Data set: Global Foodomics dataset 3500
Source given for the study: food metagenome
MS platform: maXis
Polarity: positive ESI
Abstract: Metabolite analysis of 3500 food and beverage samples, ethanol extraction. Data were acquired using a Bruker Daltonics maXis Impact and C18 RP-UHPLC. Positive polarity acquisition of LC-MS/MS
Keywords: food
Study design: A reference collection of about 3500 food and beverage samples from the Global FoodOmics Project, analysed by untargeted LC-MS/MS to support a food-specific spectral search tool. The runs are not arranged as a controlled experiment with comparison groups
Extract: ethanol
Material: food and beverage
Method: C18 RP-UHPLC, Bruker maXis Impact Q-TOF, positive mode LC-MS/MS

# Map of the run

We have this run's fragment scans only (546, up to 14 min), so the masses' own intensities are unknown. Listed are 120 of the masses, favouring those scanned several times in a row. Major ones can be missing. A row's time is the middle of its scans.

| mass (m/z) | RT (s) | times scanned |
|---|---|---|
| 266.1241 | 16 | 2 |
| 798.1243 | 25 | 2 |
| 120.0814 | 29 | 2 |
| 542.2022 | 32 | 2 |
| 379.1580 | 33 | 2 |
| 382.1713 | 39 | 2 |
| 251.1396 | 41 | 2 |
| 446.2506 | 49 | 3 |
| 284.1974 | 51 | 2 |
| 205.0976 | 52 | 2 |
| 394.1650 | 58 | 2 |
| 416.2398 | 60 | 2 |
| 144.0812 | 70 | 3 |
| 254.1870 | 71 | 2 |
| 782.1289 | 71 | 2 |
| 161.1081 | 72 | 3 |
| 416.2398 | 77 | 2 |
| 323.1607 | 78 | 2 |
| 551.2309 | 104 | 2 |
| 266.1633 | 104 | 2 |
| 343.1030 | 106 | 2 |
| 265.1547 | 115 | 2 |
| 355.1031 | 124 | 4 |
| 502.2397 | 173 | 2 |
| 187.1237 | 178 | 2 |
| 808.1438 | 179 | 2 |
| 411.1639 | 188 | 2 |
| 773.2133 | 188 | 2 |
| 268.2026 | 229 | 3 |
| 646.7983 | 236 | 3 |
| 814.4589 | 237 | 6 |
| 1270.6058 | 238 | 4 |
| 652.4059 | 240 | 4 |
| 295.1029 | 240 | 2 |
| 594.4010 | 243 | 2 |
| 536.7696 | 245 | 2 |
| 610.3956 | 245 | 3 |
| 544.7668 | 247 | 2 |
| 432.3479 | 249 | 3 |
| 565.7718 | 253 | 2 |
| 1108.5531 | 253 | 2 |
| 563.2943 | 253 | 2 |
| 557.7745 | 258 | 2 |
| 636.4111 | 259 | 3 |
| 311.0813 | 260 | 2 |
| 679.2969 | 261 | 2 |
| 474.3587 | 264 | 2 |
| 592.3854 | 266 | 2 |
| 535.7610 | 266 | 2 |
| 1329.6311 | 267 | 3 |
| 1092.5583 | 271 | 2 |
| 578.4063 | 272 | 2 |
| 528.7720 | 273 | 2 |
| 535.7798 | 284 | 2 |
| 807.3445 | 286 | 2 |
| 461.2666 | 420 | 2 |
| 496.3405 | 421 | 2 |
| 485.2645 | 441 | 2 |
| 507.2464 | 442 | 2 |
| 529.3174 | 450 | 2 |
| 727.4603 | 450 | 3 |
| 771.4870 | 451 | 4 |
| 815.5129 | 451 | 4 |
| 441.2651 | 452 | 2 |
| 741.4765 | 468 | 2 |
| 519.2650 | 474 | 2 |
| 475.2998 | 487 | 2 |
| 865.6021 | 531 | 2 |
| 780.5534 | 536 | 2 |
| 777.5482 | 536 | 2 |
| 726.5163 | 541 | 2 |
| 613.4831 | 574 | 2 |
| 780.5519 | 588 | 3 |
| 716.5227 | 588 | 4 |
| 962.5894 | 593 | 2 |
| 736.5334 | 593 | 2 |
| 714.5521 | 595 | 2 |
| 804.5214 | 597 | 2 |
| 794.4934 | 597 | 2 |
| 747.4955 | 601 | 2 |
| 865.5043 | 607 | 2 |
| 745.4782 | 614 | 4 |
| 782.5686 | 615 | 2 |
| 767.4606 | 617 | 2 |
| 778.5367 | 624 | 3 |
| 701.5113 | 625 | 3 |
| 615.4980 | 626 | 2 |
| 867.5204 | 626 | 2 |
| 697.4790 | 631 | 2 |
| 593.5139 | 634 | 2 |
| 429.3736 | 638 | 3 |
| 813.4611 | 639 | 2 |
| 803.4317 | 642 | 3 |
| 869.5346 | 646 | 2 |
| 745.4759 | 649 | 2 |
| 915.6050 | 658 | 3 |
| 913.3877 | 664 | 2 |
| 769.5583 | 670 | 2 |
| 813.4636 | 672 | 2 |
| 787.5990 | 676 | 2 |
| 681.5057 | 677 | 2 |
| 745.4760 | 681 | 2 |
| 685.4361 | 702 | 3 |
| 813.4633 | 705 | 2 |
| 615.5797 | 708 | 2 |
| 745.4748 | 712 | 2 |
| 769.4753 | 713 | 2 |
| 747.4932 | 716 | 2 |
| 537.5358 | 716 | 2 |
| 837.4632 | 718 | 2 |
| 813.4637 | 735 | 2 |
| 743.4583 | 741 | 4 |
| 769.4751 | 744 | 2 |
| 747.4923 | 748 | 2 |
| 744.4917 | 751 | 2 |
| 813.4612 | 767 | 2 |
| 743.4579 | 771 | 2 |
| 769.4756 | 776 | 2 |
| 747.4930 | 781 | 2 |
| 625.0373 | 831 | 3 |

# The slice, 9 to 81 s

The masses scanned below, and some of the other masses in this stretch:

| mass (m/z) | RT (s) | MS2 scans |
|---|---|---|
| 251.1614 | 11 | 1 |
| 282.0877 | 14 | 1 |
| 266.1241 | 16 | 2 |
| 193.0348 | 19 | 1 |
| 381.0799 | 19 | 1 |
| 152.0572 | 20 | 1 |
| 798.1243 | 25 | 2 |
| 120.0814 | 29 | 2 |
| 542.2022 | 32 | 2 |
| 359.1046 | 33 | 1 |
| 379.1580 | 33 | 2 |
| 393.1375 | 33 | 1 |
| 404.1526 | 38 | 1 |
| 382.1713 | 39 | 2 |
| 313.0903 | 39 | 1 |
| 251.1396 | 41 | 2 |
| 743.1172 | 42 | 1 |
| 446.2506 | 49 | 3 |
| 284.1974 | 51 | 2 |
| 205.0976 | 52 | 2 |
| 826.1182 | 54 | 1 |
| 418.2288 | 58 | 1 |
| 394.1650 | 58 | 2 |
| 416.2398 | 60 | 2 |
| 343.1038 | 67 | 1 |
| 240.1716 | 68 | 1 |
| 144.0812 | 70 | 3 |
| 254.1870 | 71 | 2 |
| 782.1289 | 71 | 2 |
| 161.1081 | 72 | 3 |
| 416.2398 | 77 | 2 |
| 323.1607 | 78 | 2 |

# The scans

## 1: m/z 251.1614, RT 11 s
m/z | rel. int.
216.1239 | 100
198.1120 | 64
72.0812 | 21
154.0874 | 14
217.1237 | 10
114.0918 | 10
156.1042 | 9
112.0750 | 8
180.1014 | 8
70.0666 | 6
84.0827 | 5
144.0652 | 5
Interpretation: Ion C10H23N2O5+, likely [M+H]+ of C10H22N2O5; structure open. A better scan would help confirm this. Confidence 0.84.
Fragment ions: m/z 72.0812 C4H10N+ loss of C6H13NO5; m/z 114.0918 C6H12NO+ loss of C4H11NO4; m/z 154.0874 C8H12NO2+; m/z 216.1239 C10H18NO4+ loss of H2O + NH3

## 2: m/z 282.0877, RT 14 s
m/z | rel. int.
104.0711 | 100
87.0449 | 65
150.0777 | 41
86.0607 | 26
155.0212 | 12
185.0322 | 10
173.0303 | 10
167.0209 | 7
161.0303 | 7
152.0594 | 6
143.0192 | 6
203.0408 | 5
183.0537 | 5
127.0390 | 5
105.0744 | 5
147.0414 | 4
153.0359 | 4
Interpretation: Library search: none. No formula scored well. Fragments with one fitting formula: 104.0711 C4H10NO2+, 87.0449 C4H7O2+, 86.0607 C4H8NO+.

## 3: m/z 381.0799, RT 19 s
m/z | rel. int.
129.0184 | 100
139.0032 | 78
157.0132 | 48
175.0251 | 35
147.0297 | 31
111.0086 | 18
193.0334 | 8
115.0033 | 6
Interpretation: Ion formula probably C15H18NaO10+. A better scan would help confirm this. Confidence 0.80.
Fragment ions: m/z 111.0086 C5H3O3+; m/z 115.0033 C4H3O4+; m/z 129.0184 C5H5O4+; m/z 147.0297 C5H7O5+; m/z 157.0132 C6H5O5+; m/z 175.0251 C6H7O6+; m/z 193.0334 C4H10NaO7+ loss of C11H8O3

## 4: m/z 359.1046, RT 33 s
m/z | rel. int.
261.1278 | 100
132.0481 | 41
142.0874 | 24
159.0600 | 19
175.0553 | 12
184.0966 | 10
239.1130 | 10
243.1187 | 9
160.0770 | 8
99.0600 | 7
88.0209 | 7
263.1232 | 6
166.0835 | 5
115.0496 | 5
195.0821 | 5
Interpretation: Likely Phosphopantetheine, CC(C)(COP(=O)(O)O)C(O)C(=O)NCCC(=O)NCCS (C11H23N2O7PS, [M+H]+). Confidence 0.80. Class: Organic phosphoric acids and derivatives.
Fragment ions: m/z 88.0209 C3H6NS+; m/z 115.0496 C4H7N2O2+; m/z 132.0481 C5H10NOS+; m/z 142.0874 C7H12NO2+; m/z 159.0600 C6H11N2OS+; m/z 160.0770 C10H10NO+; m/z 184.0966 C9H14NO3+; m/z 261.1278 C11H21N2O3S+ loss of H3PO4
Chance of each structure for C11H23N2O7PS [M+H]+: Phosphopantetheine, CC(C)(COP(=O)(O)O)C(O)C(=O)NCCC(=O)NCCS (80%); something else (20%)

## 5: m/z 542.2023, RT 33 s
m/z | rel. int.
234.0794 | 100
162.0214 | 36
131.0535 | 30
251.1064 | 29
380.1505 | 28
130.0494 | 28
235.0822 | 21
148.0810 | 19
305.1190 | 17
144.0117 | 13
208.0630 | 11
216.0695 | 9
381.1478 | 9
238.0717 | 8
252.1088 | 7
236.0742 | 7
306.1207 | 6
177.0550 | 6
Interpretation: Ion C20H36N3O12S+, likely [M+H]+ of C20H35N3O12S; structure open. Confidence 0.95.
Fragment ions: m/z 130.0494 C5H8NO3+; m/z 131.0535 C6H11OS+; m/z 144.0117 C5H6NO2S+; m/z 177.0550 C10H9O3+; m/z 208.0630 C13H8N2O+•; m/z 216.0695 C9H14NO3S+; m/z 236.0742 C12H14NO2S+; m/z 238.0717 C11H12NO5+; m/z 380.1505 C14H26N3O7S+ loss of C6H10O5; m/z 381.1478 C18H25N2O5S+

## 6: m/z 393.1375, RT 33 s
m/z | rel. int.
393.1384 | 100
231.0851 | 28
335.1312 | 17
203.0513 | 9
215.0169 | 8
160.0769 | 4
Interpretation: Ion formula probably C14H26NaO11+. Confidence 0.88.
Fragment ions: m/z 215.0169 C6H8NaO7+ loss of C8H18O4; m/z 231.0851 C8H16NaO6+ loss of C6H10O5; m/z 335.1312 C12H24NaO9+ loss of C2H2O2; m/z 393.1384 precursor
Chance of each structure for C14H26O11 [M+Na]+: COCC1(OC2OC(CO)C(O)C(O)C2O)OC(CO)C(O)C1OC (20%); CCOCC1OC(CO)(OC2OC(CO)C(O)C(O)C2O)C(O)C1O (6%); something else (74%)

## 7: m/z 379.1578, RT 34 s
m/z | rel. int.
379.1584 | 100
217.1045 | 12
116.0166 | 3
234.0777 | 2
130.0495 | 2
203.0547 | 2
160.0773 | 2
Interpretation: Ion C14H28NaO10+, likely [M+Na]+ of C14H28O10; structure open. Confidence 0.90.
Fragment ions: m/z 203.0547 C8H11O6+; m/z 217.1045 C8H18NaO5+ loss of C6H10O5; m/z 379.1584 precursor
Chance of each structure for C14H28O10 [M+Na]+: CCC(O)C(O)C(OC1OC(CO)C(O)C(O)C1O)C(CO)OC (6%); CC(C)C(O)C(O)C(OC1OC(CO)C(O)C(O)C1O)C(O)CO (6%); something else (88%)

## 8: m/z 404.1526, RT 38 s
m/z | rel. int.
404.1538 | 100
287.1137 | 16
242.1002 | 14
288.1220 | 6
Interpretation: [M+Na]+ of C15H27NO10; a weak lead is CC(C)(COC1OC(CO)C(O)C(O)C1O)C(O)C(=O)NCCC(=O)O or something close to it. Confidence 0.57.
Fragment ions: m/z 242.1002 C9H17NNaO5+ loss of C6H10O5; m/z 287.1137 C13H19O7+; m/z 404.1538 precursor
Chance of each structure for C15H27NO10 [M+Na]+: CC(C)(COC1OC(CO)C(O)C(O)C1O)C(O)C(=O)NCCC(=O)O (11%); CC(=O)NC1C(C)OC(CO)C(O)C1OC1OC(CO)C(O)C(O)C1O (4%); something else (85%)

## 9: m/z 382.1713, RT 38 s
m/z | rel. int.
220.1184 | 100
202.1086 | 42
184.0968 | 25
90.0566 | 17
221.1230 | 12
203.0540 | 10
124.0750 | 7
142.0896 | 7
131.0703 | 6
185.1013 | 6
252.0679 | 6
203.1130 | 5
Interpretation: Appears at about the same time as scan 8, and together they fit one molecule, C15H27NO10, as [M+Na]+ there and [M+H]+ here. [M+H]+ of C15H27NO10; a weak lead is CC(C)(COC1OC(CO)C(O)C(O)C1O)C(O)C(=O)NCCC(=O)O or something close to it. Confidence 0.57.
Fragment ions: m/z 131.0703 C6H11O3+; m/z 184.0968 C9H14NO3+ loss of C6H14O7; m/z 202.1086 C9H16NO4+ loss of C6H12O6; m/z 220.1184 C9H18NO5+ loss of C6H10O5
Chance of each structure for C15H27NO10 [M+H]+: CC(C)(COC1OC(CO)C(O)C(O)C1O)C(O)C(=O)NCCC(=O)O (24%); something else (76%)

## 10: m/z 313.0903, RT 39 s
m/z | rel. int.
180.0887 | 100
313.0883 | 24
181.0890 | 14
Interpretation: Composition C12H18NaO8+; not identified further. A better scan would help confirm this. Some main peaks are unassigned, so the spectrum may be mixed.

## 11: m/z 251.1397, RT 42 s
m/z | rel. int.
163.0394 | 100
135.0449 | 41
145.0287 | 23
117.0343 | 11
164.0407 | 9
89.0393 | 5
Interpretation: Likely Caffeoyl putrescin, NCCCCNC(=O)C=Cc1ccc(O)c(O)c1 (C13H18N2O3, [M+H]+). Confidence 0.88. Class: Cinnamic acids and derivatives.
Fragment ions: m/z 89.0393 C7H5+ loss of C6H14N2O3; m/z 117.0343 C8H5O+ loss of C5H14N2O2; m/z 135.0449 C8H7O2+ loss of C5H12N2O; m/z 163.0394 C9H7O3+ caffeoyl acylium
Chance of each structure for C13H18N2O3 [M+H]+: Caffeoyl putrescin, NCCCCNC(=O)C=Cc1ccc(O)c(O)c1 (88%); something else (12%)

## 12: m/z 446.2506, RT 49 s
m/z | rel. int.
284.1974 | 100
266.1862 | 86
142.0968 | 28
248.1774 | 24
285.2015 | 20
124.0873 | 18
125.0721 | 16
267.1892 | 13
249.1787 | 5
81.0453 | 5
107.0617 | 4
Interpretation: Ion C20H36N3O8+, likely [M+H]+ of C20H35N3O8; structure open. Confidence 0.80.
Fragment ions: m/z 81.0453 C4H5N2+; m/z 107.0617 C6H7N2+; m/z 124.0873 C6H10N3+; m/z 125.0721 C6H9N2O+; m/z 248.1774 C14H22N3O+ loss of C6H14O7; m/z 266.1862 C14H24N3O2+ loss of C6H12O6; m/z 284.1974 C14H26N3O3+ loss of C6H10O5

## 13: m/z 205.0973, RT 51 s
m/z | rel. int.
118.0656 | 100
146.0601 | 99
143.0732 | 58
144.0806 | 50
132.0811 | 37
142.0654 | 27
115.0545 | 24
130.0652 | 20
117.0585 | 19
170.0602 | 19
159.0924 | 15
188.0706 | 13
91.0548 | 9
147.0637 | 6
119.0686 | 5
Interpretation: C11H12N2O2, seen as [M+H]+. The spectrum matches Tryptophan, c1cccc2c(CC(N)C(=O)O)c[nH]c12 (MSI level 2). No standard was run, so an isomer is possible. Class: Organoheterocyclic compounds / Indoles and derivatives.
Fragment ions: m/z 91.0548 C7H7+ loss of C4H6N2O2; m/z 115.0545 C9H7+ loss of C2H6N2O2; m/z 117.0585 C8H7N+•; m/z 118.0656 C8H8N+ loss of C3H5NO2; m/z 130.0652 C9H8N+ indolylmethyl (quinolinium); m/z 132.0811 C9H10N+ loss of C2H3NO2; m/z 142.0654 C10H8N+ loss of CH5NO2; m/z 143.0732 C10H9N+•; m/z 144.0806 C10H10N+ loss of CH3NO2; m/z 146.0601 C9H8NO+ loss of C2H5NO; m/z 159.0924 C10H11N2+ tryptophan immonium; m/z 170.0602 C11H8NO+ loss of H2O + NH3; m/z 188.0706 C11H10NO2+ loss of NH3

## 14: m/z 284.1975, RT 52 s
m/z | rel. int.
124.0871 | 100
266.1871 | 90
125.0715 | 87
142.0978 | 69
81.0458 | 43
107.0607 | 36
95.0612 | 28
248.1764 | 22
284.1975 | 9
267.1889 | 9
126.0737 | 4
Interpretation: Composition C14H26N3O3+; not identified further. Confidence 1.00.
Fragment ions: m/z 81.0458 C4H5N2+; m/z 95.0612 C5H7N2+ loss of C9H19NO3; m/z 107.0607 C6H7N2+ loss of C8H19NO3; m/z 124.0871 C6H10N3+ loss of C8H16O3; m/z 125.0715 C6H9N2O+ loss of C8H17NO2; m/z 142.0978 C6H12N3O+ loss of C8H14O2; m/z 248.1764 C14H22N3O+ loss of 2 H2O; m/z 266.1871 C14H24N3O2+ loss of H2O; m/z 284.1975 precursor

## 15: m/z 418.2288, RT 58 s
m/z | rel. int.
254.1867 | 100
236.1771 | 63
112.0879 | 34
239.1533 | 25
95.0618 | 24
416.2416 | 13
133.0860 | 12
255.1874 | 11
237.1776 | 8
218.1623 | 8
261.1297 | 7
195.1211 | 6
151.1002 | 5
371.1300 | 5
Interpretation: Ion formula probably C16H36NO11+. Another ion of the same compound would help confirm this.

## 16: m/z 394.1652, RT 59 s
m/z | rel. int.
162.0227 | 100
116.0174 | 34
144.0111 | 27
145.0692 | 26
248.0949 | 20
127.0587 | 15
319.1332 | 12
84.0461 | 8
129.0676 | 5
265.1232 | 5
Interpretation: Ion C15H28N3O7S+, likely [M+H]+ of C15H27N3O7S; structure open. Confidence 0.99. Class: Carboxylic acids and derivatives.
Fragment ions: m/z 116.0174 C4H6NOS+; m/z 127.0587 C7H11S+; m/z 144.0111 C5H6NO2S+; m/z 145.0692 C7H13OS+; m/z 162.0227 C5H8NO3S+; m/z 248.0949 C10H18NO4S+ loss of C5H10N2O3; m/z 265.1232 C10H21N2O4S+ loss of C5H7NO3; m/z 319.1332 C13H23N2O5S+ loss of C2H5NO2
Chance of each structure for C15H27N3O7S [M+H]+: NC(CCC(=O)NC(CSCCCCCO)C(=O)NCC(=O)O)C(=O)O (9%); CC(C)(CCO)SCC(NC(=O)CCC(N)C(=O)O)C(=O)NCC(=O)O (9%); CCCC(O)CSCC(NC(=O)CCC(N)C(=O)O)C(=O)NCC(=O)O (5%); something else (77%)

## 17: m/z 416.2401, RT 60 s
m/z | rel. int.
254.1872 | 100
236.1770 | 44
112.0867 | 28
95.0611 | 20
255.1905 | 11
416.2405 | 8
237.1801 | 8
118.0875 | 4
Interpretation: Ion C19H34N3O7+, likely [M+H]+ of C19H33N3O7; structure open. Confidence 0.81.
Fragment ions: m/z 95.0611 C5H7N2+; m/z 112.0867 C5H10N3+; m/z 118.0875 C5H12NO2+; m/z 236.1770 C13H22N3O+ loss of C6H12O6; m/z 254.1872 C13H24N3O2+ loss of C6H10O5; m/z 416.2405 precursor

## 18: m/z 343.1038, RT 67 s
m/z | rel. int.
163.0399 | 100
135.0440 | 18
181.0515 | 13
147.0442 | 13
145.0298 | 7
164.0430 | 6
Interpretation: [M+H]+ of C15H18O9; a weak lead is Caffeic acid hexoside, O=C(C=Cc1ccc(O)c(O)c1)OC1OC(CO)C(O)C(O)C1O or something close to it. Confidence 0.60. Class: Cinnamic acids and derivatives.
Fragment ions: m/z 135.0440 C8H7O2+; m/z 145.0298 C9H5O2+ loss of C6H14O7; m/z 147.0442 C9H7O2+ loss of C6H12O7; m/z 163.0399 C9H7O3+ loss of C6H12O6

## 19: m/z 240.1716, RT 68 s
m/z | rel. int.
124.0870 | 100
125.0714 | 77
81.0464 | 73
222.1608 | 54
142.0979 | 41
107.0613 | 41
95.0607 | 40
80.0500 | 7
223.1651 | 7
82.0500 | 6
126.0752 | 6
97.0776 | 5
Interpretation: Likely CCCCCC(=O)NC(CO)Cc1cnc[nH]1 (C12H21N3O2, [M+H]+). Confidence 0.72.
Fragment ions: m/z 80.0500 C5H6N+ loss of C7H16N2O2; m/z 95.0607 C5H7N2+ loss of C7H15NO2; m/z 107.0613 C6H7N2+ loss of C6H15NO2; m/z 124.0870 C6H10N3+ loss of C6H12O2; m/z 125.0714 C6H9N2O+ loss of C6H13NO; m/z 142.0979 C6H12N3O+ loss of C6H10O; m/z 222.1608 C12H20N3O+ loss of H2O
Chance of each structure for C12H21N3O2 [M+H]+: CCCCCC(=O)NC(CO)Cc1cnc[nH]1 (72%); something else (28%)

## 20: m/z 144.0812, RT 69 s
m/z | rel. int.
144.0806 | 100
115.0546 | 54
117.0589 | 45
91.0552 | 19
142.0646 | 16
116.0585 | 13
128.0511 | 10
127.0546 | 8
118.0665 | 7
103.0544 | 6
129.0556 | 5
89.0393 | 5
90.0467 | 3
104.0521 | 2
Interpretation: Composition C10H10N+; not identified further. Confidence 1.00. Class: Indoles and derivatives.
Fragment ions: m/z 89.0393 C7H5+ loss of C3H5N; m/z 91.0552 C7H7+ loss of C3H3N; m/z 103.0544 C8H7+ loss of C2H3N; m/z 115.0546 C9H7+ loss of CH3N; m/z 118.0665 C8H8N+ loss of C2H2; m/z 127.0546 C10H7+ loss of NH3; m/z 144.0806 precursor

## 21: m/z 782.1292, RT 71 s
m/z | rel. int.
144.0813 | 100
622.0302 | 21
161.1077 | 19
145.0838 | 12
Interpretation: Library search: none. No formula scored well. Fragments with one fitting formula: 161.1077 C10H13N2+, 144.0813 C10H10N+.

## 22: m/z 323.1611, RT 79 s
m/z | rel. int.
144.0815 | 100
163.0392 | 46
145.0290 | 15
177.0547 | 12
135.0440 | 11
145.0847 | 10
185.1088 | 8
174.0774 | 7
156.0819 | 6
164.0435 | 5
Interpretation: Ion C16H23N2O5+, likely [M+H]+ of C16H22N2O5; structure open. A better scan would help confirm this. Confidence 0.92.
Fragment ions: m/z 135.0440 C8H7O2+ loss of C8H16N2O3; m/z 144.0815 C10H10N+ loss of C6H13NO5; m/z 145.0290 C9H5O2+ loss of C7H18N2O3; m/z 156.0819 C11H10N+ loss of C5H13NO5; m/z 163.0392 C9H7O3+ loss of C7H16N2O2; m/z 174.0774 C7H12NO4+ loss of C9H11NO; m/z 177.0547 C10H9O3+ loss of C6H14N2O2; m/z 185.1088 C12H13N2+ loss of C4H10O5
Chance of each structure for C16H22N2O5 [M+H]+: OCC1OC(O)C(NCCc2c[nH]c3ccccc23)C(O)C1O (in silico) (8%); O=CC(NCCc1c[nH]c2ccccc12)C(O)C(O)C(O)CO (in silico) (3%); OCC1OC(NCCc2c[nH]c3ccccc23)C(O)C(O)C1O (in silico) (3%); something else (86%)

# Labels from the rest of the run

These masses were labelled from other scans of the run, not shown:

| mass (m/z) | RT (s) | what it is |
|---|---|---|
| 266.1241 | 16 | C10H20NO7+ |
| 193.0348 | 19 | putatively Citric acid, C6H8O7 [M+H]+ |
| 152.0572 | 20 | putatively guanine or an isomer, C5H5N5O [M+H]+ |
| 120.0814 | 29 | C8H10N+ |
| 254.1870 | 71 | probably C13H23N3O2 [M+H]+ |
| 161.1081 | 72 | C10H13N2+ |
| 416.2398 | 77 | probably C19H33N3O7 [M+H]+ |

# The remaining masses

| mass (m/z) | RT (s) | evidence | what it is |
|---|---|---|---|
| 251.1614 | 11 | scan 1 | probably C10H22N2O5 [M+H]+ |
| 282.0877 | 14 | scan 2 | no label |
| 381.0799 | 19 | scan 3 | tentatively C15H18NaO10+ |
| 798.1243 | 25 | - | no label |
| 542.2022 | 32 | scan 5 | probably C20H35N3O12S [M+H]+ |
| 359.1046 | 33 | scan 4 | likely Phosphopantetheine, C11H23N2O7PS [M+H]+ |
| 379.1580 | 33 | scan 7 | probably C14H28O10 [M+Na]+ |
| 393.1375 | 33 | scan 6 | tentatively C14H26NaO11+ |
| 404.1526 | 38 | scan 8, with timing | probably [M+Na]+ of the molecule that gives 382.1713 (C15H27NO10) |
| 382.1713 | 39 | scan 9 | tentatively CC(C)(COC1OC(CO)C(O)C(O)C1O)C(O)C(=O)NCCC(=O)O or an isomer, C15H27NO10 [M+H]+ |
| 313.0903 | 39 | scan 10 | probably C12H18NaO8+ (the spectrum may be mixed) |
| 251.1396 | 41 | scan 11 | likely Caffeoyl putrescin, C13H18N2O3 [M+H]+ |
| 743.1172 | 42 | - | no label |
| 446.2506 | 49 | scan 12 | probably C20H35N3O8 [M+H]+ |
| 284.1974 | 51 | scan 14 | C14H26N3O3+ |
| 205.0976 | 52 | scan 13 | putatively Tryptophan, C11H12N2O2 [M+H]+ |
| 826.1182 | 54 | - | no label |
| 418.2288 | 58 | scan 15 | tentatively C16H36NO11+ |
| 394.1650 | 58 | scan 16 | probably C15H27N3O7S [M+H]+ |
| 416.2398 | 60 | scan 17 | probably C19H33N3O7 [M+H]+ |
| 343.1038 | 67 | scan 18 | tentatively Caffeic acid hexoside or an isomer, C15H18O9 [M+H]+ |
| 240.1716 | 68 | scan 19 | likely CCCCCC(=O)NC(CO)Cc1cnc[nH]1, C12H21N3O2 [M+H]+ |
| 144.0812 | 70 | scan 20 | C10H10N+ |
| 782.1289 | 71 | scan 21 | no label |
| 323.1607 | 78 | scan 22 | probably C16H22N2O5 [M+H]+ |

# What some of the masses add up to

- At 39 s, 2 masses probably come from one molecule, tentatively CC(C)(COC1OC(CO)C(O)C(O)C1O)C(O)C(=O)NCCC(=O)O or an isomer (C15H27NO10): 382.1713 [M+H]+ and 404.1526 [M+Na]+.